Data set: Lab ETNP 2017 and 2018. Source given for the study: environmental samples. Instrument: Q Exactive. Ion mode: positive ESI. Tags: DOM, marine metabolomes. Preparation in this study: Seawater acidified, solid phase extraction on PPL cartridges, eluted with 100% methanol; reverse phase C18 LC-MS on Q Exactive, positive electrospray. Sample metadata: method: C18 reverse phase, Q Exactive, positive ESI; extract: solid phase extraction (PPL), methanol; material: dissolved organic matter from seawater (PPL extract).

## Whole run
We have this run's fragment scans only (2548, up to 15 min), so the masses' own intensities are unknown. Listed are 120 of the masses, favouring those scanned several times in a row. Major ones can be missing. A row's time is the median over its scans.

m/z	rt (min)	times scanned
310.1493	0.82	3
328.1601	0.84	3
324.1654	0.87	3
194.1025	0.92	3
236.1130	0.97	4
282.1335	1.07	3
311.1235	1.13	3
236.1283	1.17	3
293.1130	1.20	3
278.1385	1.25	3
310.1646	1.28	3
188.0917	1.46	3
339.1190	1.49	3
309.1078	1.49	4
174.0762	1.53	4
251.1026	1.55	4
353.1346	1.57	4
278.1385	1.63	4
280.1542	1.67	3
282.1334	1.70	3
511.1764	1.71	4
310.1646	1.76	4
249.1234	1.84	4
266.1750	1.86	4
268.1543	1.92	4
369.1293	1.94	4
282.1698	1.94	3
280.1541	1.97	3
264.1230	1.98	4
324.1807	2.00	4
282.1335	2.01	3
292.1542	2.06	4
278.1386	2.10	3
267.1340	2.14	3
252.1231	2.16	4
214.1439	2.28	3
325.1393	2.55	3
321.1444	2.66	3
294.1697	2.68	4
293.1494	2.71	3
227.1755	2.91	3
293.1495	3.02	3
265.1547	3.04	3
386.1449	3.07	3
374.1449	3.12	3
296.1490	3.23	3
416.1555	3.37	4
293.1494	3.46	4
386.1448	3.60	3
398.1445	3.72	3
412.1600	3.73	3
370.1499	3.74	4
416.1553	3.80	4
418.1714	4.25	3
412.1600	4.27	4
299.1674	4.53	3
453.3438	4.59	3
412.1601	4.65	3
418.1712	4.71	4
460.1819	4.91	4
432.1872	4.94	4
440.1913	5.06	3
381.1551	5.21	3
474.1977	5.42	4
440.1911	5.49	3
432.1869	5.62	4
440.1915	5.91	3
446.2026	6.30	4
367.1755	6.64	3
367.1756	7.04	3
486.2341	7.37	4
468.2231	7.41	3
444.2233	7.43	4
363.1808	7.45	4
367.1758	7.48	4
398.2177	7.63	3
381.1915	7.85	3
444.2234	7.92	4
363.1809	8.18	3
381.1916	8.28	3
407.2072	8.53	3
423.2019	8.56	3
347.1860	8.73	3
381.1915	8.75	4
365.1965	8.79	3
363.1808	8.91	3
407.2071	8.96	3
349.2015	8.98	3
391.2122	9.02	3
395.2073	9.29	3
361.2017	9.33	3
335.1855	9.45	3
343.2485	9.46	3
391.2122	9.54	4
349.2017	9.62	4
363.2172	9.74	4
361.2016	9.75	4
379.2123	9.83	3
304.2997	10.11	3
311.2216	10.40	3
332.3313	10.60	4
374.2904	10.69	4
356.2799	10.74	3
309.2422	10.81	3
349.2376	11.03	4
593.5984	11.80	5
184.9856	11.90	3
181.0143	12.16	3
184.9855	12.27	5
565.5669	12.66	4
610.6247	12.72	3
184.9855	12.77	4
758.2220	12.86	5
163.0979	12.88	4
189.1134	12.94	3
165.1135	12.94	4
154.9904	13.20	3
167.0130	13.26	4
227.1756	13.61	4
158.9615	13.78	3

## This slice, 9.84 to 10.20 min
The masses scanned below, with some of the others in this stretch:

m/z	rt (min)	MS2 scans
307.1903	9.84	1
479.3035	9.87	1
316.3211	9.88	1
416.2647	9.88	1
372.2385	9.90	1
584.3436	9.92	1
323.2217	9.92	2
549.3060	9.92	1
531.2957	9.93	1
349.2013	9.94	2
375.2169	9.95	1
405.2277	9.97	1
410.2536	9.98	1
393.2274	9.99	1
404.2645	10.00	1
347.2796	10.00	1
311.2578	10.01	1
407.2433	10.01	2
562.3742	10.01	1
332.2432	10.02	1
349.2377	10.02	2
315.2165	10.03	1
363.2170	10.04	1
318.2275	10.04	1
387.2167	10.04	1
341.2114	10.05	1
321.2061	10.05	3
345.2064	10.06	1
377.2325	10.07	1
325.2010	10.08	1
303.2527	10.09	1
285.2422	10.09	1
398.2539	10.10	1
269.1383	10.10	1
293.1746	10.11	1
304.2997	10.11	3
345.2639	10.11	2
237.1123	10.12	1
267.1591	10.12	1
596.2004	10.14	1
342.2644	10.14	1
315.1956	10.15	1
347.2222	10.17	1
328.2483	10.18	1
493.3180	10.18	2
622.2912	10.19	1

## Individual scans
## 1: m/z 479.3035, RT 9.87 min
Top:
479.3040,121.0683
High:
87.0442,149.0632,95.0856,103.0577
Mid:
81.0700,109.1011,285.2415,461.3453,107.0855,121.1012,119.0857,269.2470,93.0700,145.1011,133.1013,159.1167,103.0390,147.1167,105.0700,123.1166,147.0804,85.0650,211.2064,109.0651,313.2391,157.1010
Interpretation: Candidate ion formulas, none certain: C24H47O7S+, score 0.71. If right, neutral C24H46O7S, [M+H]+. Assuming C24H47O7S+: peaks explained: 285.2415 C17H33O3+, 269.2470 C17H33O2+, 211.2064 C14H27O+, 159.1167 C12H15+, 157.1010 C12H13+, 149.0632 C6H13O2S+, 147.1167 C11H15+, 147.0804 C10H11O+, 145.1011 C11H13+, 133.1013 C10H13+, 123.1166 C9H15+, 121.1012 C9H13+, 121.0683 C5H13OS+, 119.0857 C9H11+, 109.1011 C8H13+, 109.0651 C7H9O+, 107.0855 C8H11+, 105.0700 C8H9+, 103.0577 C5H11S+, 103.0390 C4H7O3+, 95.0856 C7H11+, 93.0700 C7H9+, 87.0442 C4H7O2+, 85.0650 C5H9O+, 81.0700 C6H9+. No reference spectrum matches.

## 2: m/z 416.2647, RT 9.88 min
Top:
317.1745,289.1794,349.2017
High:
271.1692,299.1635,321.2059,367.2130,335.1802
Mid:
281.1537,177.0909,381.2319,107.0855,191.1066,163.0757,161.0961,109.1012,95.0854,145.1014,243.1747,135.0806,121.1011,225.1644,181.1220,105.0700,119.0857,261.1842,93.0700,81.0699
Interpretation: Likely formula C21H34O7 ([M+NH4]+, ion C21H38NO7+). Estimated probability 0.98.
Peak formulas, by exact mass:
  m/z 81.0699 C6H9+
  m/z 93.0700 C7H9+
  m/z 95.0854 C7H11+
  m/z 105.0700 C8H9+
  m/z 107.0855 C8H11+
  m/z 109.1012 C8H13+
  m/z 119.0857 C9H11+
  m/z 121.1011 C9H13+
  m/z 135.0806 C9H11O+
  m/z 145.1014 C11H13+
  m/z 161.0961 C11H13O+
  m/z 163.0757 C10H11O2+
  m/z 177.0909 C11H13O2+
  m/z 181.1220 C11H17O2+
  m/z 191.1066 C12H15O2+
  m/z 225.1644 C17H21+
  m/z 271.1692 C18H23O2+
  m/z 289.1794 C18H25O3+
  m/z 299.1635 C19H23O3+
  m/z 317.1745 C19H25O4+
  m/z 321.2059 C19H29O4+
  m/z 349.2017 C20H29O5+

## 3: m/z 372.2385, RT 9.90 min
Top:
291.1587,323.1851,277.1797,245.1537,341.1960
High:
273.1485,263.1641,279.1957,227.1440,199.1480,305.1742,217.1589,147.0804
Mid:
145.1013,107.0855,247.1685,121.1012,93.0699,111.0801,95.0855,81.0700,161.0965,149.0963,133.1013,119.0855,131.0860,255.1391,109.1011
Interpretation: Likely formula C19H30O6 ([M+NH4]+, ion C19H34NO6+). Estimated probability 0.99.
Peak formulas, by exact mass:
  m/z 81.0700 C6H9+
  m/z 93.0699 C7H9+
  m/z 95.0855 C7H11+
  m/z 107.0855 C8H11+
  m/z 109.1011 C8H13+
  m/z 111.0801 C7H11O+
  m/z 119.0855 C9H11+
  m/z 121.1012 C9H13+
  m/z 131.0860 C10H11+
  m/z 133.1013 C10H13+
  m/z 145.1013 C11H13+
  m/z 147.0804 C10H11O+
  m/z 149.0963 C10H13O+
  m/z 161.0965 C11H13O+
  m/z 199.1480 C15H19+
  m/z 227.1440 C16H19O+
  m/z 245.1537 C16H21O2+
  m/z 247.1685 C16H23O2+
  m/z 263.1641 C16H23O3+
  m/z 273.1485 C17H21O3+
  m/z 277.1797 C17H25O3+
  m/z 279.1957 C17H27O3+
  m/z 291.1587 C17H23O4+
  m/z 305.1742 C18H25O4+
  m/z 323.1851 C18H27O5+
  m/z 341.1960 C18H29O6+

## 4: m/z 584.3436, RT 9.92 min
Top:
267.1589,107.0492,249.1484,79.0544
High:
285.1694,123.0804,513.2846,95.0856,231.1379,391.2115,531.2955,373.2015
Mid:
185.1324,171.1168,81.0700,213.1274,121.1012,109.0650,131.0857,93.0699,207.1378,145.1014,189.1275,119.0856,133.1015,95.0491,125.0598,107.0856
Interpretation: Likely formula C30H46O10 ([M+NH4]+, ion C30H50NO10+). Estimated probability 0.98.
Peak formulas, by exact mass:
  m/z 79.0544 C6H7+
  m/z 81.0700 C6H9+
  m/z 93.0699 C7H9+
  m/z 95.0491 C6H7O+
  m/z 95.0856 C7H11+
  m/z 107.0492 C7H7O+
  m/z 107.0856 C8H11+
  m/z 109.0650 C7H9O+
  m/z 119.0856 C9H11+
  m/z 121.1012 C9H13+
  m/z 123.0804 C8H11O+
  m/z 125.0598 C7H9O2+
  m/z 131.0857 C10H11+
  m/z 133.1015 C10H13+
  m/z 145.1014 C11H13+
  m/z 171.1168 C13H15+
  m/z 185.1324 C14H17+
  m/z 189.1275 C13H17O+
  m/z 207.1378 C13H19O2+
  m/z 213.1274 C15H17O+
  m/z 231.1379 C15H19O2+
  m/z 249.1484 C15H21O3+
  m/z 267.1589 C15H23O4+
  m/z 285.1694 C15H25O5+
  m/z 391.2115 C22H31O6+
  m/z 513.2846 C30H41O7+
  m/z 531.2955 C30H43O8+

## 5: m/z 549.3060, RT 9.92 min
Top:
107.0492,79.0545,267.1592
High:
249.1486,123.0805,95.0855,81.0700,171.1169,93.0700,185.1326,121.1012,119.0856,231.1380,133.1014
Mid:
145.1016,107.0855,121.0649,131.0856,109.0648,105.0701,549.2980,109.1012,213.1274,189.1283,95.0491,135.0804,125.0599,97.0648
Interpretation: Appears at about the same time as scan 4, and the two masses fit one molecule, C30H46O10, as [M+NH4]+ there and [M+H-H2O]+ here. So this ion is probably C30H45O9+.
Peak formulas, by exact mass:
  m/z 79.0545 C6H7+
  m/z 81.0700 C6H9+
  m/z 93.0700 C7H9+
  m/z 95.0491 C6H7O+
  m/z 95.0855 C7H11+
  m/z 97.0648 C6H9O+
  m/z 105.0701 C8H9+
  m/z 107.0492 C7H7O+
  m/z 107.0855 C8H11+
  m/z 109.0648 C7H9O+
  m/z 109.1012 C8H13+
  m/z 119.0856 C9H11+
  m/z 121.0649 C8H9O+
  m/z 121.1012 C9H13+
  m/z 123.0805 C8H11O+
  m/z 125.0599 C7H9O2+
  m/z 131.0856 C10H11+
  m/z 133.1014 C10H13+
  m/z 135.0804 C9H11O+
  m/z 145.1016 C11H13+
  m/z 171.1169 C13H15+
  m/z 185.1326 C14H17+
  m/z 189.1283 C13H17O+
  m/z 213.1274 C15H17O+
  m/z 231.1380 C15H19O2+
  m/z 249.1486 C15H21O3+
  m/z 267.1592 C15H23O4+

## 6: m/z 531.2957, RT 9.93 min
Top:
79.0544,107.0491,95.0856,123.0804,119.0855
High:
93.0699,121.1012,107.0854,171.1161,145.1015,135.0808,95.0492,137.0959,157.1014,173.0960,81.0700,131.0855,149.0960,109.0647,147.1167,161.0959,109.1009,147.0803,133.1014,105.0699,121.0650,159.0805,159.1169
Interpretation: Elutes with scan 4, and the two masses fit one molecule, C30H46O10, as [M+NH4]+ there and [M+H-2H2O]+ here. That would make the ion C30H43O8+.
Peak formulas, by exact mass:
  m/z 79.0544 C6H7+
  m/z 81.0700 C6H9+
  m/z 93.0699 C7H9+
  m/z 95.0492 C6H7O+
  m/z 95.0856 C7H11+
  m/z 105.0699 C8H9+
  m/z 107.0491 C7H7O+
  m/z 107.0854 C8H11+
  m/z 109.0647 C7H9O+
  m/z 109.1009 C8H13+
  m/z 119.0855 C9H11+
  m/z 121.0650 C8H9O+
  m/z 121.1012 C9H13+
  m/z 123.0804 C8H11O+
  m/z 131.0855 C10H11+
  m/z 133.1014 C10H13+
  m/z 135.0808 C9H11O+
  m/z 137.0959 C9H13O+
  m/z 145.1015 C11H13+
  m/z 147.0803 C10H11O+
  m/z 147.1167 C11H15+
  m/z 149.0960 C10H13O+
  m/z 157.1014 C12H13+
  m/z 159.0805 C11H11O+
  m/z 159.1169 C12H15+
  m/z 161.0959 C11H13O+
  m/z 171.1161 C13H15+
  m/z 173.0960 C12H13O+

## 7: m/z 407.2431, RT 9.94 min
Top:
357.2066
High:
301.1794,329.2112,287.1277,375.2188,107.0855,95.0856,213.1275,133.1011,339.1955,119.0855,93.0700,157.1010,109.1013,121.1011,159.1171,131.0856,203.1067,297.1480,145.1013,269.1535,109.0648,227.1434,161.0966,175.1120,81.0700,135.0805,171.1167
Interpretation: Likely formula C23H34O6 ([M+H]+, ion C23H35O6+). Estimated probability 0.87.
Peak formulas, by exact mass:
  m/z 81.0700 C6H9+
  m/z 93.0700 C7H9+
  m/z 95.0856 C7H11+
  m/z 107.0855 C8H11+
  m/z 109.0648 C7H9O+
  m/z 109.1013 C8H13+
  m/z 119.0855 C9H11+
  m/z 121.1011 C9H13+
  m/z 131.0856 C10H11+
  m/z 133.1011 C10H13+
  m/z 135.0805 C9H11O+
  m/z 145.1013 C11H13+
  m/z 157.1010 C12H13+
  m/z 159.1171 C12H15+
  m/z 161.0966 C11H13O+
  m/z 171.1167 C13H15+
  m/z 175.1120 C12H15O+
  m/z 203.1067 C13H15O2+
  m/z 213.1275 C15H17O+
  m/z 227.1434 C16H19O+
  m/z 301.1794 C19H25O3+
  m/z 329.2112 C21H29O3+
  m/z 339.1955 C22H27O3+
  m/z 357.2066 C22H29O4+

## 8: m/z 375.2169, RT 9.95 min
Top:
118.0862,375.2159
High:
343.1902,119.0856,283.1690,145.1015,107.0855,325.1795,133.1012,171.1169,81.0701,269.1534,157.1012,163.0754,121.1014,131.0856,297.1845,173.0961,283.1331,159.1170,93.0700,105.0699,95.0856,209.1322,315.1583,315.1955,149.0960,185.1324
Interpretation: The ion is C22H31O5+. Estimated probability 0.99.
Peak formulas, by exact mass:
  m/z 81.0701 C6H9+
  m/z 93.0700 C7H9+
  m/z 95.0856 C7H11+
  m/z 105.0699 C8H9+
  m/z 107.0855 C8H11+
  m/z 119.0856 C9H11+
  m/z 121.1014 C9H13+
  m/z 131.0856 C10H11+
  m/z 133.1012 C10H13+
  m/z 145.1015 C11H13+
  m/z 149.0960 C10H13O+
  m/z 157.1012 C12H13+
  m/z 159.1170 C12H15+
  m/z 163.0754 C10H11O2+
  m/z 171.1169 C13H15+
  m/z 173.0961 C12H13O+
  m/z 185.1324 C14H17+
  m/z 209.1322 C16H17+
  m/z 269.1534 C18H21O2+
  m/z 283.1690 C19H23O2+
  m/z 297.1845 C20H25O2+
  m/z 315.1583 C19H23O4+
  m/z 315.1955 C20H27O3+
  m/z 325.1795 C21H25O3+
  m/z 343.1902 C21H27O4+
  m/z 375.2159 C22H31O5+ (precursor)
Candidates, with the chance of each:
  nigakihemiacetal A, COC1=CC(C)C2CC3OC(O)CC4C(C)(O)C(OC)C(O)C(C2(C)C1=O)C34C as [M+H-2H2O]+ (7%)
  COC1=CC(C)C2CC3OC(=O)CC4C(C)=C(OC)CC(C2(C)C1=O)C34C as [M+H]+ (6%)
  something else (87%)

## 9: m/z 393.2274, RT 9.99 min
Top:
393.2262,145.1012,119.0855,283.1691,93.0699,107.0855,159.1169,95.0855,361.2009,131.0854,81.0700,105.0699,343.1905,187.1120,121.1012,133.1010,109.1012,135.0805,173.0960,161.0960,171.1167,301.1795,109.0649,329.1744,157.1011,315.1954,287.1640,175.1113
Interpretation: The ion is C22H33O6+. Estimated probability 0.99.
Peak formulas, by exact mass:
  m/z 81.0700 C6H9+
  m/z 93.0699 C7H9+
  m/z 95.0855 C7H11+
  m/z 105.0699 C8H9+
  m/z 107.0855 C8H11+
  m/z 109.0649 C7H9O+
  m/z 109.1012 C8H13+
  m/z 119.0855 C9H11+
  m/z 121.1012 C9H13+
  m/z 131.0854 C10H11+
  m/z 133.1010 C10H13+
  m/z 135.0805 C9H11O+
  m/z 145.1012 C11H13+
  m/z 157.1011 C12H13+
  m/z 159.1169 C12H15+
  m/z 161.0960 C11H13O+
  m/z 171.1167 C13H15+
  m/z 173.0960 C12H13O+
  m/z 175.1113 C12H15O+
  m/z 187.1120 C13H15O+
  m/z 283.1691 C19H23O2+
  m/z 287.1640 C18H23O3+
  m/z 301.1795 C19H25O3+
  m/z 315.1954 C20H27O3+
  m/z 329.1744 C20H25O4+
  m/z 343.1905 C21H27O4+
  m/z 361.2009 C21H29O5+
  m/z 393.2262 C22H33O6+ (precursor)

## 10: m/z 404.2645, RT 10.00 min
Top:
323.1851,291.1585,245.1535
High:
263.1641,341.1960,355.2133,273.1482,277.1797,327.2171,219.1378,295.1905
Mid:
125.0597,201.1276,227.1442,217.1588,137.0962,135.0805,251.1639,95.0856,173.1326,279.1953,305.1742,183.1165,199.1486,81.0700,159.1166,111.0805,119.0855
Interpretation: Likely formula C20H34O7 ([M+NH4]+, ion C20H38NO7+). Estimated probability 0.99.
Peak formulas, by exact mass:
  m/z 81.0700 C6H9+
  m/z 95.0856 C7H11+
  m/z 111.0805 C7H11O+
  m/z 119.0855 C9H11+
  m/z 125.0597 C7H9O2+
  m/z 135.0805 C9H11O+
  m/z 137.0962 C9H13O+
  m/z 159.1166 C12H15+
  m/z 173.1326 C13H17+
  m/z 183.1165 C14H15+
  m/z 199.1486 C15H19+
  m/z 201.1276 C14H17O+
  m/z 217.1588 C15H21O+
  m/z 219.1378 C14H19O2+
  m/z 273.1482 C17H21O3+
  m/z 277.1797 C17H25O3+
  m/z 279.1953 C17H27O3+
  m/z 291.1585 C17H23O4+
  m/z 295.1905 C17H27O4+
  m/z 305.1742 C18H25O4+
  m/z 323.1851 C18H27O5+
  m/z 327.2171 C18H31O5+
  m/z 341.1960 C18H29O6+
Candidates for C20H34O7 [M+NH4]+, with the chance of each:
  Trimethyl 4-hydroxy-4,5-dicarboxy-14-pentadecenoate, C=CCCCCCCCCC(C(=O)OC)C(O)(CCC(=O)OC)C(=O)OC (16%)
  something else (84%)

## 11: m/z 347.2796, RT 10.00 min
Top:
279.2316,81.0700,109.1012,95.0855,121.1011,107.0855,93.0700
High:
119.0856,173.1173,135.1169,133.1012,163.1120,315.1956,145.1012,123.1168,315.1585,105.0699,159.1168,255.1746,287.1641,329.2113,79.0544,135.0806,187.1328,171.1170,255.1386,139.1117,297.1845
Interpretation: Ion formula probably C19H39O5+. Estimated probability 0.51.
Peak formulas, by exact mass:
  m/z 79.0544 C6H7+
  m/z 81.0700 C6H9+
  m/z 93.0700 C7H9+
  m/z 95.0855 C7H11+
  m/z 105.0699 C8H9+
  m/z 107.0855 C8H11+
  m/z 109.1012 C8H13+
  m/z 119.0856 C9H11+
  m/z 121.1011 C9H13+
  m/z 123.1168 C9H15+
  m/z 133.1012 C10H13+
  m/z 135.0806 C9H11O+
  m/z 135.1169 C10H15+
  m/z 139.1117 C9H15O+
  m/z 145.1012 C11H13+
  m/z 159.1168 C12H15+
  m/z 163.1120 C11H15O+
  m/z 171.1170 C13H15+
  m/z 173.1173 C9H17O3+
  m/z 187.1328 C10H19O3+
  m/z 279.2316 C18H31O2+

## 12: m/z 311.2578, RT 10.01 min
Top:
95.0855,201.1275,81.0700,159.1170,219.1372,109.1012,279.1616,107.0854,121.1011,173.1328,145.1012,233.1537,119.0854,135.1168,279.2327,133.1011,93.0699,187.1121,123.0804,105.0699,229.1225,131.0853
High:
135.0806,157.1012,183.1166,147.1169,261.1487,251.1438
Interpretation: Ion formula probably C19H35O3+. Estimated probability 0.85.
Peak formulas, by exact mass:
  m/z 81.0700 C6H9+
  m/z 93.0699 C7H9+
  m/z 95.0855 C7H11+
  m/z 105.0699 C8H9+
  m/z 107.0854 C8H11+
  m/z 109.1012 C8H13+
  m/z 119.0854 C9H11+
  m/z 121.1011 C9H13+
  m/z 123.0804 C8H11O+
  m/z 131.0853 C10H11+
  m/z 133.1011 C10H13+
  m/z 135.0806 C9H11O+
  m/z 135.1168 C10H15+
  m/z 145.1012 C11H13+
  m/z 147.1169 C11H15+
  m/z 157.1012 C12H13+
  m/z 159.1170 C12H15+
  m/z 279.2327 C18H31O2+

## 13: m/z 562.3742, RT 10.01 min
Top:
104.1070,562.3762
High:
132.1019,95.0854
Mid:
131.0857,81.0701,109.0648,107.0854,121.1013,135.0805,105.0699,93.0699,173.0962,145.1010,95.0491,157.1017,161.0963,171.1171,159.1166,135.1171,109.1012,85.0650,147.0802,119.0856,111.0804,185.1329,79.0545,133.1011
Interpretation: The ion is C32H52NO7+. Estimated probability 0.95.
Peak formulas, by exact mass:
  m/z 79.0545 C6H7+
  m/z 81.0701 C6H9+
  m/z 85.0650 C5H9O+
  m/z 93.0699 C7H9+
  m/z 95.0491 C6H7O+
  m/z 95.0854 C7H11+
  m/z 104.1070 C5H14NO+
  m/z 105.0699 C8H9+
  m/z 107.0854 C8H11+
  m/z 109.0648 C7H9O+
  m/z 109.1012 C8H13+
  m/z 111.0804 C7H11O+
  m/z 119.0856 C9H11+
  m/z 121.1013 C9H13+
  m/z 131.0857 C10H11+
  m/z 132.1019 C6H14NO2+
  m/z 133.1011 C10H13+
  m/z 135.0805 C9H11O+
  m/z 135.1171 C10H15+
  m/z 145.1010 C11H13+
  m/z 147.0802 C10H11O+
  m/z 157.1017 C12H13+
  m/z 159.1166 C12H15+
  m/z 161.0963 C11H13O+
  m/z 171.1171 C13H15+
  m/z 173.0962 C12H13O+
  m/z 185.1329 C14H17+
  m/z 562.3762 C32H52NO7+ (precursor)

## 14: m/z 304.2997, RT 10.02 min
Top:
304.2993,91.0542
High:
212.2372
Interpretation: Benzododecinium, CCCCCCCCCCCC[N+](C)(C)Cc1ccccc1 or a close isomer (C21H38N, [M]+). Estimated probability 0.97. Class: Benzene and substituted derivatives.
Peak formulas, by exact mass:
  m/z 91.0542 C7H7+
  m/z 212.2372 C14H30N+
  m/z 304.2993 C21H38N+ (precursor)

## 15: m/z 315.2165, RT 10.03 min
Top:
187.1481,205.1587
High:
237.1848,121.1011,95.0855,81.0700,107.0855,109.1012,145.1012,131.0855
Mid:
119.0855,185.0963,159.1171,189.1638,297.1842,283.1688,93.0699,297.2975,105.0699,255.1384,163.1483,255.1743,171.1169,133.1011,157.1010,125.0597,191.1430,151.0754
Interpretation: Likely formula C17H30O5 ([M+H]+, ion C17H31O5+). Estimated probability 0.94.
Peak formulas, by exact mass:
  m/z 81.0700 C6H9+
  m/z 93.0699 C7H9+
  m/z 95.0855 C7H11+
  m/z 105.0699 C8H9+
  m/z 107.0855 C8H11+
  m/z 109.1012 C8H13+
  m/z 119.0855 C9H11+
  m/z 121.1011 C9H13+
  m/z 125.0597 C7H9O2+
  m/z 131.0855 C10H11+
  m/z 133.1011 C10H13+
  m/z 145.1012 C11H13+
  m/z 151.0754 C9H11O2+
  m/z 157.1010 C12H13+
  m/z 159.1171 C12H15+
  m/z 163.1483 C12H19+
  m/z 171.1169 C13H15+
  m/z 187.1481 C14H19+
  m/z 189.1638 C14H21+
  m/z 205.1587 C14H21O+
  m/z 237.1848 C15H25O2+

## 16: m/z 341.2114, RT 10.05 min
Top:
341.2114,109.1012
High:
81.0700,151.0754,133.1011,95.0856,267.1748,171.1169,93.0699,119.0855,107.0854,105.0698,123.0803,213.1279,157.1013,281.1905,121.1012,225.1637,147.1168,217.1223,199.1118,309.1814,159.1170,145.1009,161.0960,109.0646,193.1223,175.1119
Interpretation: The ion is C22H29O3+. Estimated probability 0.99.
Peak formulas, by exact mass:
  m/z 81.0700 C6H9+
  m/z 93.0699 C7H9+
  m/z 95.0856 C7H11+
  m/z 105.0698 C8H9+
  m/z 107.0854 C8H11+
  m/z 109.0646 C7H9O+
  m/z 109.1012 C8H13+
  m/z 119.0855 C9H11+
  m/z 121.1012 C9H13+
  m/z 123.0803 C8H11O+
  m/z 133.1011 C10H13+
  m/z 145.1009 C11H13+
  m/z 147.1168 C11H15+
  m/z 151.0754 C9H11O2+
  m/z 157.1013 C12H13+
  m/z 159.1170 C12H15+
  m/z 161.0960 C11H13O+
  m/z 171.1169 C13H15+
  m/z 175.1119 C12H15O+
  m/z 193.1223 C12H17O2+
  m/z 199.1118 C14H15O+
  m/z 213.1279 C15H17O+
  m/z 217.1223 C14H17O2+
  m/z 225.1637 C17H21+
  m/z 267.1748 C19H23O+
  m/z 281.1905 C20H25O+
  m/z 341.2114 C22H29O3+ (precursor)

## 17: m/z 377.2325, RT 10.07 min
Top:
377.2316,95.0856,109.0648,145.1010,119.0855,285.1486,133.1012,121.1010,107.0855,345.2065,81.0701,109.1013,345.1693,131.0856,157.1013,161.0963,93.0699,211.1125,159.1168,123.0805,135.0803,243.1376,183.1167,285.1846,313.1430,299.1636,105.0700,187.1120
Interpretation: The ion is C22H33O5+. Estimated probability 1.00.
Peak formulas, by exact mass:
  m/z 81.0701 C6H9+
  m/z 93.0699 C7H9+
  m/z 95.0856 C7H11+
  m/z 105.0700 C8H9+
  m/z 107.0855 C8H11+
  m/z 109.0648 C7H9O+
  m/z 109.1013 C8H13+
  m/z 119.0855 C9H11+
  m/z 121.1010 C9H13+
  m/z 123.0805 C8H11O+
  m/z 131.0856 C10H11+
  m/z 133.1012 C10H13+
  m/z 135.0803 C9H11O+
  m/z 145.1010 C11H13+
  m/z 157.1013 C12H13+
  m/z 159.1168 C12H15+
  m/z 161.0963 C11H13O+
  m/z 183.1167 C14H15+
  m/z 187.1120 C13H15O+
  m/z 243.1376 C16H19O2+
  m/z 285.1846 C19H25O2+
  m/z 299.1636 C19H23O3+
  m/z 345.2065 C21H29O4+
  m/z 377.2316 C22H33O5+ (precursor)

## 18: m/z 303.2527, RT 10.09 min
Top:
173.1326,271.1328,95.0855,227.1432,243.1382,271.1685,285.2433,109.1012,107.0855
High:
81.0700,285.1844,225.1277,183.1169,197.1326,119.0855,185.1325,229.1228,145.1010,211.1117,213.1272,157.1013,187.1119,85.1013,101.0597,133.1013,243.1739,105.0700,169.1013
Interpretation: Likely formula C17H34O4 ([M+H]+, ion C17H35O4+).

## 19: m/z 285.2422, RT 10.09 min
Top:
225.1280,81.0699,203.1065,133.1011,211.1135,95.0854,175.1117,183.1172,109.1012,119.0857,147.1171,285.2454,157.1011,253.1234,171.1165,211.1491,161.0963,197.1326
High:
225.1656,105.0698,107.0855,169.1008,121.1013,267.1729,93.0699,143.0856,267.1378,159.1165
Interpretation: Comes out with scan 18, and the two masses fit one molecule, C17H34O4, as [M+H]+ there and [M+H-H2O]+ here. That would make the ion C17H33O3+.

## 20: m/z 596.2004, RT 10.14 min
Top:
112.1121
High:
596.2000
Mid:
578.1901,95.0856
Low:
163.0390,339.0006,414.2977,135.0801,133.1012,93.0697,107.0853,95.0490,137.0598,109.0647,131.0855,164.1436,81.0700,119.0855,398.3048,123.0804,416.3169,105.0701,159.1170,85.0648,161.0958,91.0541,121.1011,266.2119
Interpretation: Precursor loses H2O to 578.1901. Candidate ion formulas, none certain: C31H31N3NaO8+, score 0.59. If right, neutral C31H31N3O8, [M+Na]+. Assuming C31H31N3NaO8+: peaks explained: 578.1901 C31H29N3NaO7+, 112.1121 C7H14N+, 95.0856 C7H11+. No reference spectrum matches.

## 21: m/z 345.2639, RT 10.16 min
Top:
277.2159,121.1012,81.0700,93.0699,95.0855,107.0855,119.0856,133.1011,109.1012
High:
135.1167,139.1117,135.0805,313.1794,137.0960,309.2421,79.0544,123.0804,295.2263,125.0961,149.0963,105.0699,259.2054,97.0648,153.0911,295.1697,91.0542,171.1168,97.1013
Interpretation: Tentatively the lipid FA 18:1;O3 methyl ester (C19H36O5, [M+H]+). Estimated probability 0.51.
Peak formulas, by exact mass:
  m/z 79.0544 C6H7+
  m/z 81.0700 C6H9+
  m/z 91.0542 C7H7+
  m/z 93.0699 C7H9+
  m/z 95.0855 C7H11+
  m/z 97.0648 C6H9O+
  m/z 97.1013 C7H13+
  m/z 105.0699 C8H9+
  m/z 107.0855 C8H11+
  m/z 109.1012 C8H13+
  m/z 119.0856 C9H11+
  m/z 121.1012 C9H13+
  m/z 123.0804 C8H11O+
  m/z 125.0961 C8H13O+
  m/z 133.1011 C10H13+
  m/z 135.0805 C9H11O+
  m/z 135.1167 C10H15+
  m/z 137.0960 C9H13O+
  m/z 139.1117 C9H15O+
  m/z 149.0963 C10H13O+
  m/z 153.0911 C9H13O2+
  m/z 171.1168 C13H15+
  m/z 259.2054 C18H27O+
  m/z 277.2159 C18H29O2+
  m/z 295.2263 C18H31O3+
  m/z 309.2421 C19H33O3+

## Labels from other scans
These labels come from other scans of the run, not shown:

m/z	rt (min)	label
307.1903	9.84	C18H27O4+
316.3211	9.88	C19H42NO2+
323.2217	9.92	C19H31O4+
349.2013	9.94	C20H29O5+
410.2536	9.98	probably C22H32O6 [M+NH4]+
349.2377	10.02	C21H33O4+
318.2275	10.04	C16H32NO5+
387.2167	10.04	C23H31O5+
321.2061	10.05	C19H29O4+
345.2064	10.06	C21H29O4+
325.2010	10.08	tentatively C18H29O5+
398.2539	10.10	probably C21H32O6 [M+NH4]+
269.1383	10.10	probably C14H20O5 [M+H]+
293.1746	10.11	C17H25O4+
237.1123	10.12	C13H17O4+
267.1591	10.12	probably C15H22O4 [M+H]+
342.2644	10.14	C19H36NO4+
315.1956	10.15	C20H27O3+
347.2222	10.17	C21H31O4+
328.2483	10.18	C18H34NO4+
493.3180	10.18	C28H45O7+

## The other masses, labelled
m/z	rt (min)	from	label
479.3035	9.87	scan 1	unknown
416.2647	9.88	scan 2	probably C21H34O7 [M+NH4]+
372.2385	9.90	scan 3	probably C19H30O6 [M+NH4]+
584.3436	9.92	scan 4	probably C30H46O10 [M+NH4]+
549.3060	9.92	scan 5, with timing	probably [M+H-H2O]+ of the molecule that gives 584.3436 (C30H46O10)
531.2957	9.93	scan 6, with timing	probably [M+H-2H2O]+ of the molecule that gives 584.3436 (C30H46O10)
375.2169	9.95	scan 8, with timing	probably [M+H-H2O]+ of the molecule that gives 410.2536 (C22H32O6)
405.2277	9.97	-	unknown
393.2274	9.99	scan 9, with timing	probably [M+H]+ of the molecule that gives 410.2536 (C22H32O6)
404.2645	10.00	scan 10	probably C20H34O7 [M+NH4]+
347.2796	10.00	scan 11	tentatively C19H39O5+
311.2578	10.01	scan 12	tentatively C19H35O3+
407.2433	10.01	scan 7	probably C23H34O6 [M+H]+
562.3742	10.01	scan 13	C32H52NO7+
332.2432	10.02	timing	probably [M+NH4]+ of the molecule that gives 315.2165 (C17H30O5)
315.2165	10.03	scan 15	probably C17H30O5 [M+H]+
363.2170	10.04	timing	probably [M+H-H2O]+ of the molecule that gives 398.2539 (C21H32O6)
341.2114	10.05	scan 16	C22H29O3+
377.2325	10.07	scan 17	C22H33O5+
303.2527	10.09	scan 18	probably C17H34O4 [M+H]+
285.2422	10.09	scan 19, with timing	probably [M+H-H2O]+ of the molecule that gives 303.2527 (C17H34O4)
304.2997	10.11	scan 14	Benzododecinium or an isomer, C21H38N [M]+, usually a lab contaminant
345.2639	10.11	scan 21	tentatively FA 18:1;O3 methyl ester, C19H36O5 [M+H]+
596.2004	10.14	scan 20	unknown
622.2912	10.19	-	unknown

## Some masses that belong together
- At 9.92 min, 3 masses probably come from one molecule, C30H46O10: 584.3436 [M+NH4]+, 549.3060 [M+H-H2O]+ and 531.2957 [M+H-2H2O]+.
- At 9.98 min, 3 masses probably come from one molecule, C22H32O6: 410.2536 [M+NH4]+, 393.2274 [M+H]+ and 375.2169 [M+H-H2O]+.
- At 10.03 min, 2 masses probably come from one molecule, C17H30O5: 315.2165 [M+H]+ and 332.2432 [M+NH4]+.
- At 10.09 min, 2 masses probably come from one molecule, C17H34O4: 303.2527 [M+H]+ and 285.2422 [M+H-H2O]+.
- At 10.10 min, 2 masses probably come from one molecule, C21H32O6: 398.2539 [M+NH4]+ and 363.2170 [M+H-H2O]+.